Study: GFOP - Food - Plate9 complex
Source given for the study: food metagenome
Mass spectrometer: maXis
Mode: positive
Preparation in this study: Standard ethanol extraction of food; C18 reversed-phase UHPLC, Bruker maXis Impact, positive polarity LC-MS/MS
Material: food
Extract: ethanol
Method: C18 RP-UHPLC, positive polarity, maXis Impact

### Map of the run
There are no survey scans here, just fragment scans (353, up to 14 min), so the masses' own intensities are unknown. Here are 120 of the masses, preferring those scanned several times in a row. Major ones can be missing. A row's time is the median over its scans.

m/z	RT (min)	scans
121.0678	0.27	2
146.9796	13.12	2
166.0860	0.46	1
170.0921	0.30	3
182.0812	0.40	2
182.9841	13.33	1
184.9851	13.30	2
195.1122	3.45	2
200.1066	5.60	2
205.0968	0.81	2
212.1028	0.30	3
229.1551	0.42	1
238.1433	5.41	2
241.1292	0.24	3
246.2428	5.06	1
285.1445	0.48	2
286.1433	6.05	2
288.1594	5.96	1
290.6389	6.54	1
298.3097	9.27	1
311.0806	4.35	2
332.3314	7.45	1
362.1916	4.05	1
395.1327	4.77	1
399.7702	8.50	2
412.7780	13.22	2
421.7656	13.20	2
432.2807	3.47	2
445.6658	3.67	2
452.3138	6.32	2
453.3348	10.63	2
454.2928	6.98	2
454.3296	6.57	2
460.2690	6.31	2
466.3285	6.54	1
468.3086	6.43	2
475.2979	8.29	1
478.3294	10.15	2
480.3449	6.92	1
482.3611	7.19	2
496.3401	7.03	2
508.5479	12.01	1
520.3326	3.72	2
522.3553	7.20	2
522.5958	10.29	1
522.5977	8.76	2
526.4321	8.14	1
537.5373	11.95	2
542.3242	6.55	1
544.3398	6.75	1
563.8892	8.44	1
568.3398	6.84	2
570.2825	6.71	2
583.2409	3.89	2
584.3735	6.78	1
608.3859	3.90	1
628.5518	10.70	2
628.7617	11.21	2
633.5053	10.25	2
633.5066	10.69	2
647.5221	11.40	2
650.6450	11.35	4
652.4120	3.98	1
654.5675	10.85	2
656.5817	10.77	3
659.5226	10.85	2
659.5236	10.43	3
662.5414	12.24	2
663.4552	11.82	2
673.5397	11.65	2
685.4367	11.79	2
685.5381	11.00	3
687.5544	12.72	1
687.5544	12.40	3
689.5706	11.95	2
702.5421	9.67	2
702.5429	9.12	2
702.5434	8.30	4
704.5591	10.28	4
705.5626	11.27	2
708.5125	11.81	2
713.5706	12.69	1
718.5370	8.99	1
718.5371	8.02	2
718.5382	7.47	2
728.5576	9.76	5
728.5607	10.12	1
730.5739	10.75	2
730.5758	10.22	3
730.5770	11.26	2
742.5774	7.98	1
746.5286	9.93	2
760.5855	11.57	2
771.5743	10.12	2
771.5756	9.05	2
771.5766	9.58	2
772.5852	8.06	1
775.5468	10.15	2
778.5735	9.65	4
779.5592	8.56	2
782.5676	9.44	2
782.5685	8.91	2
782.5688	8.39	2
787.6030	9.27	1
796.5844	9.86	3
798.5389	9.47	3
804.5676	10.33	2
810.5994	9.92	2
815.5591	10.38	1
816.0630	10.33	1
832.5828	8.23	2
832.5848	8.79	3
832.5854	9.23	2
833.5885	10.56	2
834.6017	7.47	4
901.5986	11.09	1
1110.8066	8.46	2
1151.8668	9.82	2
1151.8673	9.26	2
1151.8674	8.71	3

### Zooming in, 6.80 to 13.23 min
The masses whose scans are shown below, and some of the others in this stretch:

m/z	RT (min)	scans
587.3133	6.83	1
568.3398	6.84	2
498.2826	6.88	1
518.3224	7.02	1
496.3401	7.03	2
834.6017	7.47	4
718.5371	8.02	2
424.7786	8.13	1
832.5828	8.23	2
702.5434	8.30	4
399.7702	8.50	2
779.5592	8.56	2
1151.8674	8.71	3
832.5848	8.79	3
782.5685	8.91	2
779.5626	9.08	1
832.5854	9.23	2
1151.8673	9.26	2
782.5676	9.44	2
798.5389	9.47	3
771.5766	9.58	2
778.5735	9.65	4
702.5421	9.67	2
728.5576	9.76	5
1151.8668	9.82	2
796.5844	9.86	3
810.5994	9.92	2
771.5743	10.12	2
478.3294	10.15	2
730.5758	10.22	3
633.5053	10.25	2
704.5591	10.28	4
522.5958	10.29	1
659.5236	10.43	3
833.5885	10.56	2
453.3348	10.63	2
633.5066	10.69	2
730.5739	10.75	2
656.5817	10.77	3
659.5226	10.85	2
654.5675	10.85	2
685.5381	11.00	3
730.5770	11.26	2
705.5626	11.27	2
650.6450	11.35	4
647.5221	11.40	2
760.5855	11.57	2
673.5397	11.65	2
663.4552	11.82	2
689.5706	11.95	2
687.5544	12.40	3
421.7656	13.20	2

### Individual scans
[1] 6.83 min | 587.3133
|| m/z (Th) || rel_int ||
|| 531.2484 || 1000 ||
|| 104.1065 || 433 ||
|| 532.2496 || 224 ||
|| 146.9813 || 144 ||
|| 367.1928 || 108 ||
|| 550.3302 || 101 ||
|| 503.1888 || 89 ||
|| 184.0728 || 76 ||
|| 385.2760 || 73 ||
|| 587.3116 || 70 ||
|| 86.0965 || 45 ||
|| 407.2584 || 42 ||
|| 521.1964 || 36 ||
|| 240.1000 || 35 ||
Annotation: Neutral losses: C4H8 to 531.2484. Fragments with one fitting formula: 104.1065 C5H14NO+. Commonly read as 104.1065 (choline), though other structures fit.

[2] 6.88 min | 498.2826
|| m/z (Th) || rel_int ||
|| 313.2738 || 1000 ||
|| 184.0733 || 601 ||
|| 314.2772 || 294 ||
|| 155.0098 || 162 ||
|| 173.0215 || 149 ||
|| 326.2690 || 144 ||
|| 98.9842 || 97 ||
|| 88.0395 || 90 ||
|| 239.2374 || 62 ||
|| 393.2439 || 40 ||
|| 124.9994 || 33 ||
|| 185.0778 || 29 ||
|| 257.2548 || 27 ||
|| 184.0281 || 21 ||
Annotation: Tentatively the lipid LPS 16:0 (C22H44NO9P, [M+H]+). (p = 0.69).
Annotated peaks: 88.0395 C3H6NO2+ | 98.9842 H4O4P+ | 155.0098 C3H8O5P+ | 239.2374 C16H31O+ | 313.2738 C19H37O3+ | 326.2690 C19H36NO3+

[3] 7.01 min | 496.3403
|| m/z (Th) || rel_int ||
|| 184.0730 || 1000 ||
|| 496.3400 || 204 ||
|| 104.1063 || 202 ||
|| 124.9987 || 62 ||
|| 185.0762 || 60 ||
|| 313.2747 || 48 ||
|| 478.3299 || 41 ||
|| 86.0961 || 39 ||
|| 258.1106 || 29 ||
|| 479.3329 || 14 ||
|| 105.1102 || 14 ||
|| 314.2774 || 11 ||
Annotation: [M+H]+ of LPC 16:0, C24H50NO7P (rule-based lipid annotation). The spectrum gives chain length, not branching or attachment site.
Annotated peaks: 104.1063 C5H14NO+ | 124.9987 C2H6O4P+ | 478.3299 C24H49NO6P+ loss of H2O | 496.3400 C24H51NO7P+ precursor

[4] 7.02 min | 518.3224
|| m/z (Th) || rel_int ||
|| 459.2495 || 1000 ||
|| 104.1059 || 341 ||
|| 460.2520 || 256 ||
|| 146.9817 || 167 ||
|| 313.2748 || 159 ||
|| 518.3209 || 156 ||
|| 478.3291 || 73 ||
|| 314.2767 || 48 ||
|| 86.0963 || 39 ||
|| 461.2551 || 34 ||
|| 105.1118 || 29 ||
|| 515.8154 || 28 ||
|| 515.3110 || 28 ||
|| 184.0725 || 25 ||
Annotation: Comes out with scan 3, and the two masses fit one molecule, C24H50NO7P, as [M+H]+ there and [M+Na]+ here. So this ion is probably C24H50NNaO7P+.

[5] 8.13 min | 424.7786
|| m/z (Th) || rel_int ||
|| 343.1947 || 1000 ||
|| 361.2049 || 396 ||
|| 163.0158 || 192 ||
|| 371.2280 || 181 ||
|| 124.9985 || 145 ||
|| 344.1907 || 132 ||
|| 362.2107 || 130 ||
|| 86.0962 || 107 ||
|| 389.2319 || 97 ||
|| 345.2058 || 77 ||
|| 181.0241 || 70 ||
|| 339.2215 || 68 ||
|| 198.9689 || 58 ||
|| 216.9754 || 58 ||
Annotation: Fragments with one fitting formula: 86.0962 C5H12N+.

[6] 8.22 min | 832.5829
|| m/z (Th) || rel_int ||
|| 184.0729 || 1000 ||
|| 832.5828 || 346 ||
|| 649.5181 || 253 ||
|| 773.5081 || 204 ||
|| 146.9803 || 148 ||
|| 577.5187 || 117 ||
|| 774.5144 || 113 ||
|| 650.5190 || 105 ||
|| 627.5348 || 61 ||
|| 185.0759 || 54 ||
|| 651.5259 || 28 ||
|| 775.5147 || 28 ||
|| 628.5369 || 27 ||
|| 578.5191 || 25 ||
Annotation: Tentative composition C46H84NNaO8P+. (p = 0.61).
Annotated peaks: 146.9803 C2H5NaO4P+ | 649.5181 C43H69O4+ | 773.5081 C43H75NaO8P+ loss of C3H9N | 774.5144 C43H76NaO8P+• | 832.5828 C46H84NNaO8P+ precursor

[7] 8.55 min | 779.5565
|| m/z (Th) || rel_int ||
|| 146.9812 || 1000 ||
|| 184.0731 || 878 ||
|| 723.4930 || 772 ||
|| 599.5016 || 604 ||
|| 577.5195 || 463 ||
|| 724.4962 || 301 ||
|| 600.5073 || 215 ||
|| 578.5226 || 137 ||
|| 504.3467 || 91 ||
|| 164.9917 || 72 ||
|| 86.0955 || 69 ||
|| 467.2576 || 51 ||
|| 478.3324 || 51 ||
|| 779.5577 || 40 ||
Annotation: Neutral losses: C4H8 to 723.4930. Fragments with one fitting formula: 86.0955 C5H12N+.

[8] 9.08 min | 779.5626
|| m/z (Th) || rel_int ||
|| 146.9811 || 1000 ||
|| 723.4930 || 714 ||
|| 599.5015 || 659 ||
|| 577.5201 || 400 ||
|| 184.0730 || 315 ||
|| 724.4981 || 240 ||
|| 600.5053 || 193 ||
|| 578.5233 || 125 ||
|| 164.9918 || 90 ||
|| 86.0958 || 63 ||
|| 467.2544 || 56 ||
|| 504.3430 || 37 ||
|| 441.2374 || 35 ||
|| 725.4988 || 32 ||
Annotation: Neutral losses: C4H8 to 723.4930. Fragments with one fitting formula: 86.0958 C5H12N+.

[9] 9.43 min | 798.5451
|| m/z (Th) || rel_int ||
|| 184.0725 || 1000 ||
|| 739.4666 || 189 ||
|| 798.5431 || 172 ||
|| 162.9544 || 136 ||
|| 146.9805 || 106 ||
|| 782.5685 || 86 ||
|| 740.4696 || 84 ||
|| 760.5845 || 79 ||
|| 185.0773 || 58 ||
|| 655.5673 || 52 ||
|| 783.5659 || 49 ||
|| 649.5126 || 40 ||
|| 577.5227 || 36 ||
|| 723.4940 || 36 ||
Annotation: Likely formula C42H82NO8P ([M+K]+, ion C42H82KNO8P+). (p = 0.84). Class: Glycerophospholipids.
Annotated peaks: 162.9544 C2H5KO4P+ | 739.4666 C39H73KO8P+ loss of C3H9N | 798.5431 C42H82KNO8P+ precursor

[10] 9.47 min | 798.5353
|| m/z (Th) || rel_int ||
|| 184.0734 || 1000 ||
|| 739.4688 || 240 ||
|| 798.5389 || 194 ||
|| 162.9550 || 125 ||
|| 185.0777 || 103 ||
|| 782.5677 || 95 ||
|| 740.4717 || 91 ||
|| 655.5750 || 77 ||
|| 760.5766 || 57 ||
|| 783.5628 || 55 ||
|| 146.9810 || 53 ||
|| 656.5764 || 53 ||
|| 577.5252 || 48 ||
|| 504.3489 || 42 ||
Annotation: Likely formula C42H82NO8P ([M+K]+, ion C42H82KNO8P+). (p = 0.83). Class: Glycerophospholipids.
Annotated peaks: 162.9550 C2H5KO4P+ | 655.5750 C40H80O4P+ | 739.4688 C39H73KO8P+ loss of C3H9N | 798.5389 C42H82KNO8P+ precursor

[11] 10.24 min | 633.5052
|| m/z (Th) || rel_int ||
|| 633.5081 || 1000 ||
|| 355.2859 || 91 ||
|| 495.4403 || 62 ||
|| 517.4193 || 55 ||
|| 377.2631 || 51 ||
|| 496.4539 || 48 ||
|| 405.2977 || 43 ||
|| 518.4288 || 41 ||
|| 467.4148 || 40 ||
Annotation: The ion is C37H70NaO6+. (p = 0.96). Class: Glycerolipids.
Annotated peaks: 377.2631 C21H38NaO4+ | 405.2977 C23H42NaO4+ | 495.4403 C31H59O4+ | 517.4193 C31H58NaO4+ | 633.5081 C37H70NaO6+ precursor

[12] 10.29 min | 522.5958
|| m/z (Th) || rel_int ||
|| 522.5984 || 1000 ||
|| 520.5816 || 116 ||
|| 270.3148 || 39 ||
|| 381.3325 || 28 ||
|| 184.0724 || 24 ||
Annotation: The ion is C36H76N+.

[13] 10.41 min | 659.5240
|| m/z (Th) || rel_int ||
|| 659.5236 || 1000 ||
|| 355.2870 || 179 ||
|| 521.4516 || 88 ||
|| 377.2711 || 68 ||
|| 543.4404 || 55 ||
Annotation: The ion is C39H72NaO6+. This scan alone may not settle the call.

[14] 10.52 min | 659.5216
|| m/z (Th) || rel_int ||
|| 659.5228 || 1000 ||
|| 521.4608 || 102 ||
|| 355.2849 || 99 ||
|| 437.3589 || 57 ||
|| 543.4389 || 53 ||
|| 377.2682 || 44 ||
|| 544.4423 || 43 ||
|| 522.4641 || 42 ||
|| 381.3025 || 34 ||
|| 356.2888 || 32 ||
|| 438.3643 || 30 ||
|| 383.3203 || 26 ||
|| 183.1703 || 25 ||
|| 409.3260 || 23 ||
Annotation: The ion is C39H72NaO6+. (p = 0.99). Class: Glycerolipids.
Annotated peaks: 355.2849 C21H39O4+ | 377.2682 C23H37O4+ | 409.3260 C23H46NaO4+ | 543.4389 C33H60NaO4+ | 659.5228 C39H72NaO6+ precursor

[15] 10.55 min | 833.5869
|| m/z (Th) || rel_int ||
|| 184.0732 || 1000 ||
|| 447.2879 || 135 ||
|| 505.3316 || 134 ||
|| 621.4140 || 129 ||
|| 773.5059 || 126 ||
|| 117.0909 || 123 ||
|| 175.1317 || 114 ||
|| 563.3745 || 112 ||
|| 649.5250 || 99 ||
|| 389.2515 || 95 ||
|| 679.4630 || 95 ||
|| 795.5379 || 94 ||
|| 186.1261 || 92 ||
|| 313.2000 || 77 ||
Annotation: Fragments with one fitting formula: 117.0909 C6H13O2+.

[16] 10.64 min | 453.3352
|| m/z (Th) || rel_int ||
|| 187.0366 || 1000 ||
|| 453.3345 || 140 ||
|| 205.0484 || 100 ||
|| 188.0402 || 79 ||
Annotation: Tentative composition C28H46NaO3+. (p = 0.58).
Chance of each structure for C28H46O3 [M+Na]+: Cc1c(O)cc2c(c1C=O)OC(C)(CCCC(C)CCCC(C)CCCC(C)C)CC2, p=0.11 | Cc1cc(O)c(C=O)c2c1OC(C)(CCCC(C)CCCC(C)CCCC(C)C)CC2, p=0.10 | CC(=O)c1c(O)ccc2c1OC(C)(CCCC(C)CCCC(C)CCCC(C)C)CC2, p=0.06 | CC(=O)c1cc2c(cc1O)OC(C)(CCCC(C)CCCC(C)CCCC(C)C)CC2, p=0.04 | something else, p=0.69
Annotated peaks: 187.0366 C9H8NaO3+ | 453.3345 C28H46NaO3+ precursor

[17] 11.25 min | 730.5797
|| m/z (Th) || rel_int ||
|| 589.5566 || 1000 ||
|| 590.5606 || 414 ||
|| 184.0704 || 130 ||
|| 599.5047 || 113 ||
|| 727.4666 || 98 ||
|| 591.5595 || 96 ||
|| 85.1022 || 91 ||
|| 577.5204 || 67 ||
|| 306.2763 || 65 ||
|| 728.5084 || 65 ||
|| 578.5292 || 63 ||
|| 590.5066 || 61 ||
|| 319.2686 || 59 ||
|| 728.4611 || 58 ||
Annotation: The ion is C41H81NO7P+. (p = 0.95). Class: Glycerophospholipids.
Annotated peaks: 306.2763 C20H36NO+ | 578.5292 C40H68NO+ | 589.5566 C39H73O3+

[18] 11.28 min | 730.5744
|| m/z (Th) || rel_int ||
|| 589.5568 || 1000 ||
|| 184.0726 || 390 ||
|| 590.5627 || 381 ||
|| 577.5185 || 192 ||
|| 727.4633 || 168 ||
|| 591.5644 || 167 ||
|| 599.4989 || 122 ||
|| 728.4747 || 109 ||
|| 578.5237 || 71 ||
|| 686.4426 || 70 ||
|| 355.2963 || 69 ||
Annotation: The ion is C41H81NO7P+. (p = 0.95). Class: Glycerophospholipids.
Annotated peaks: 355.2963 C25H39O+ | 577.5185 C37H69O4+ | 599.4989 C39H67O4+

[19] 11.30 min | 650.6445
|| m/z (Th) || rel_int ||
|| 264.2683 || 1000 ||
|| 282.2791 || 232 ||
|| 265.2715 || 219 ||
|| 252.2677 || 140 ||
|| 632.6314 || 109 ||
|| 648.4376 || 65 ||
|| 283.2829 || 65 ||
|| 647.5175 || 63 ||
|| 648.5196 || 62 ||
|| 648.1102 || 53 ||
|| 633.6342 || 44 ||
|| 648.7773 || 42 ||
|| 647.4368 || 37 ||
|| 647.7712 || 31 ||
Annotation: Level 3: Cer 18:1;O2/24:0 | C42H83NO3 | [M+H]+.
Annotated peaks: 252.2677 C17H34N+ | 264.2683 C18H34N+ | 282.2791 C18H36NO+ | 632.6314 C42H82NO2+ loss of H2O

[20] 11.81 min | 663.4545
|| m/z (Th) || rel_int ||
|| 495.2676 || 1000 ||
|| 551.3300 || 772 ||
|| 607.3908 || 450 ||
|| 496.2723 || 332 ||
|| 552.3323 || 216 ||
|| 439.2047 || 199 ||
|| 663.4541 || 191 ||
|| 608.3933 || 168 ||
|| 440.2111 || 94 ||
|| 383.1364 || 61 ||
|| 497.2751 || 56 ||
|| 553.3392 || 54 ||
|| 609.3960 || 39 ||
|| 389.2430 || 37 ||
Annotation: The ion is C42H64O4P+.

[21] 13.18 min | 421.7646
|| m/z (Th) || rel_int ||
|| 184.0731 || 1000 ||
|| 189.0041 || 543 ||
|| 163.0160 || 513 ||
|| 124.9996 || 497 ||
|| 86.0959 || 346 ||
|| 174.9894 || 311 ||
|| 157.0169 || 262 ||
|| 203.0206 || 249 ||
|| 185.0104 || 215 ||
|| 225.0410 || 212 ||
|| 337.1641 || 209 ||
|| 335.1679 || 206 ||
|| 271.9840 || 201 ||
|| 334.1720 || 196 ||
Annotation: Fragments with one fitting formula: 86.0959 C5H12N+.

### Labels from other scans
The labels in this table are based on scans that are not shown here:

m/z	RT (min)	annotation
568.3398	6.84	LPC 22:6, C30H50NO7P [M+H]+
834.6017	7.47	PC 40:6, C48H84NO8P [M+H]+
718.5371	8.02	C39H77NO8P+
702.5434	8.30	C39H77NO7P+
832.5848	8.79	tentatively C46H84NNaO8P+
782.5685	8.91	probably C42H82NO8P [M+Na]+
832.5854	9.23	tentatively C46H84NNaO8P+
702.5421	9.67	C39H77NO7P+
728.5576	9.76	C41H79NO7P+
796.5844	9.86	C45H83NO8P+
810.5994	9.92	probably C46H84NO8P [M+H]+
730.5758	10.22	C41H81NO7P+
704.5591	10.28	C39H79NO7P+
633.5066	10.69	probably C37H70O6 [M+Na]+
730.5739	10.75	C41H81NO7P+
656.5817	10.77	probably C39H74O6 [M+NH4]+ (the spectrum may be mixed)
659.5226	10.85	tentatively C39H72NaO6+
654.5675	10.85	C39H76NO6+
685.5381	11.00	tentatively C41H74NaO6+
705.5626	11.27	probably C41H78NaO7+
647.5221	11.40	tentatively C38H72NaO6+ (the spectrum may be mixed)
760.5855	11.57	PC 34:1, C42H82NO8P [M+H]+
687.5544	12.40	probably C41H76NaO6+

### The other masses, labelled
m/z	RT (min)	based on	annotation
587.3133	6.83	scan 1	no label
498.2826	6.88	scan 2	tentatively LPS 16:0, C22H44NO9P [M+H]+
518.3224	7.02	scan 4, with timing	probably [M+Na]+ of the molecule that gives 496.3401 (LPC 16:0)
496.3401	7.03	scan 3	LPC 16:0, C24H50NO7P [M+H]+
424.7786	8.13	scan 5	no label
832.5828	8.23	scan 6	tentatively C46H84NNaO8P+
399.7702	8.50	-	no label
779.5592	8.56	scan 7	no label
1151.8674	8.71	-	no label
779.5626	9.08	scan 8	no label
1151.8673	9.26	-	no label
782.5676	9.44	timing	probably [M+Na]+ of the molecule that gives 798.5389 (C42H82NO8P)
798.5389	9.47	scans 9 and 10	probably C42H82NO8P [M+K]+
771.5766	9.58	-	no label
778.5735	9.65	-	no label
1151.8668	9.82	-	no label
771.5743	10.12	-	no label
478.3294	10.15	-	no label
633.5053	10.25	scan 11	C37H70NaO6+
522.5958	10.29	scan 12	probably C36H76N+
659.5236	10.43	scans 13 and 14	probably C39H72NaO6+
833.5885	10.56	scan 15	no label
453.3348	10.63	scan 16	tentatively C28H46NaO3+
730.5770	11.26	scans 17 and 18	C41H81NO7P+
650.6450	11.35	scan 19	Cer 18:1;O2/24:0, C42H83NO3 [M+H]+
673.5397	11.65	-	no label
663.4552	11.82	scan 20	probably C42H64O4P+
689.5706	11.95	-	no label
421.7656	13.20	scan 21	no label

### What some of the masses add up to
- At 7.03 min, 2 masses probably come from one molecule, LPC 16:0 (C24H50NO7P): 496.3401 [M+H]+ and 518.3224 [M+Na]+.
- At 9.47 min, 2 masses probably come from one molecule, C42H82NO8P: 798.5389 [M+K]+ and 782.5676 [M+Na]+.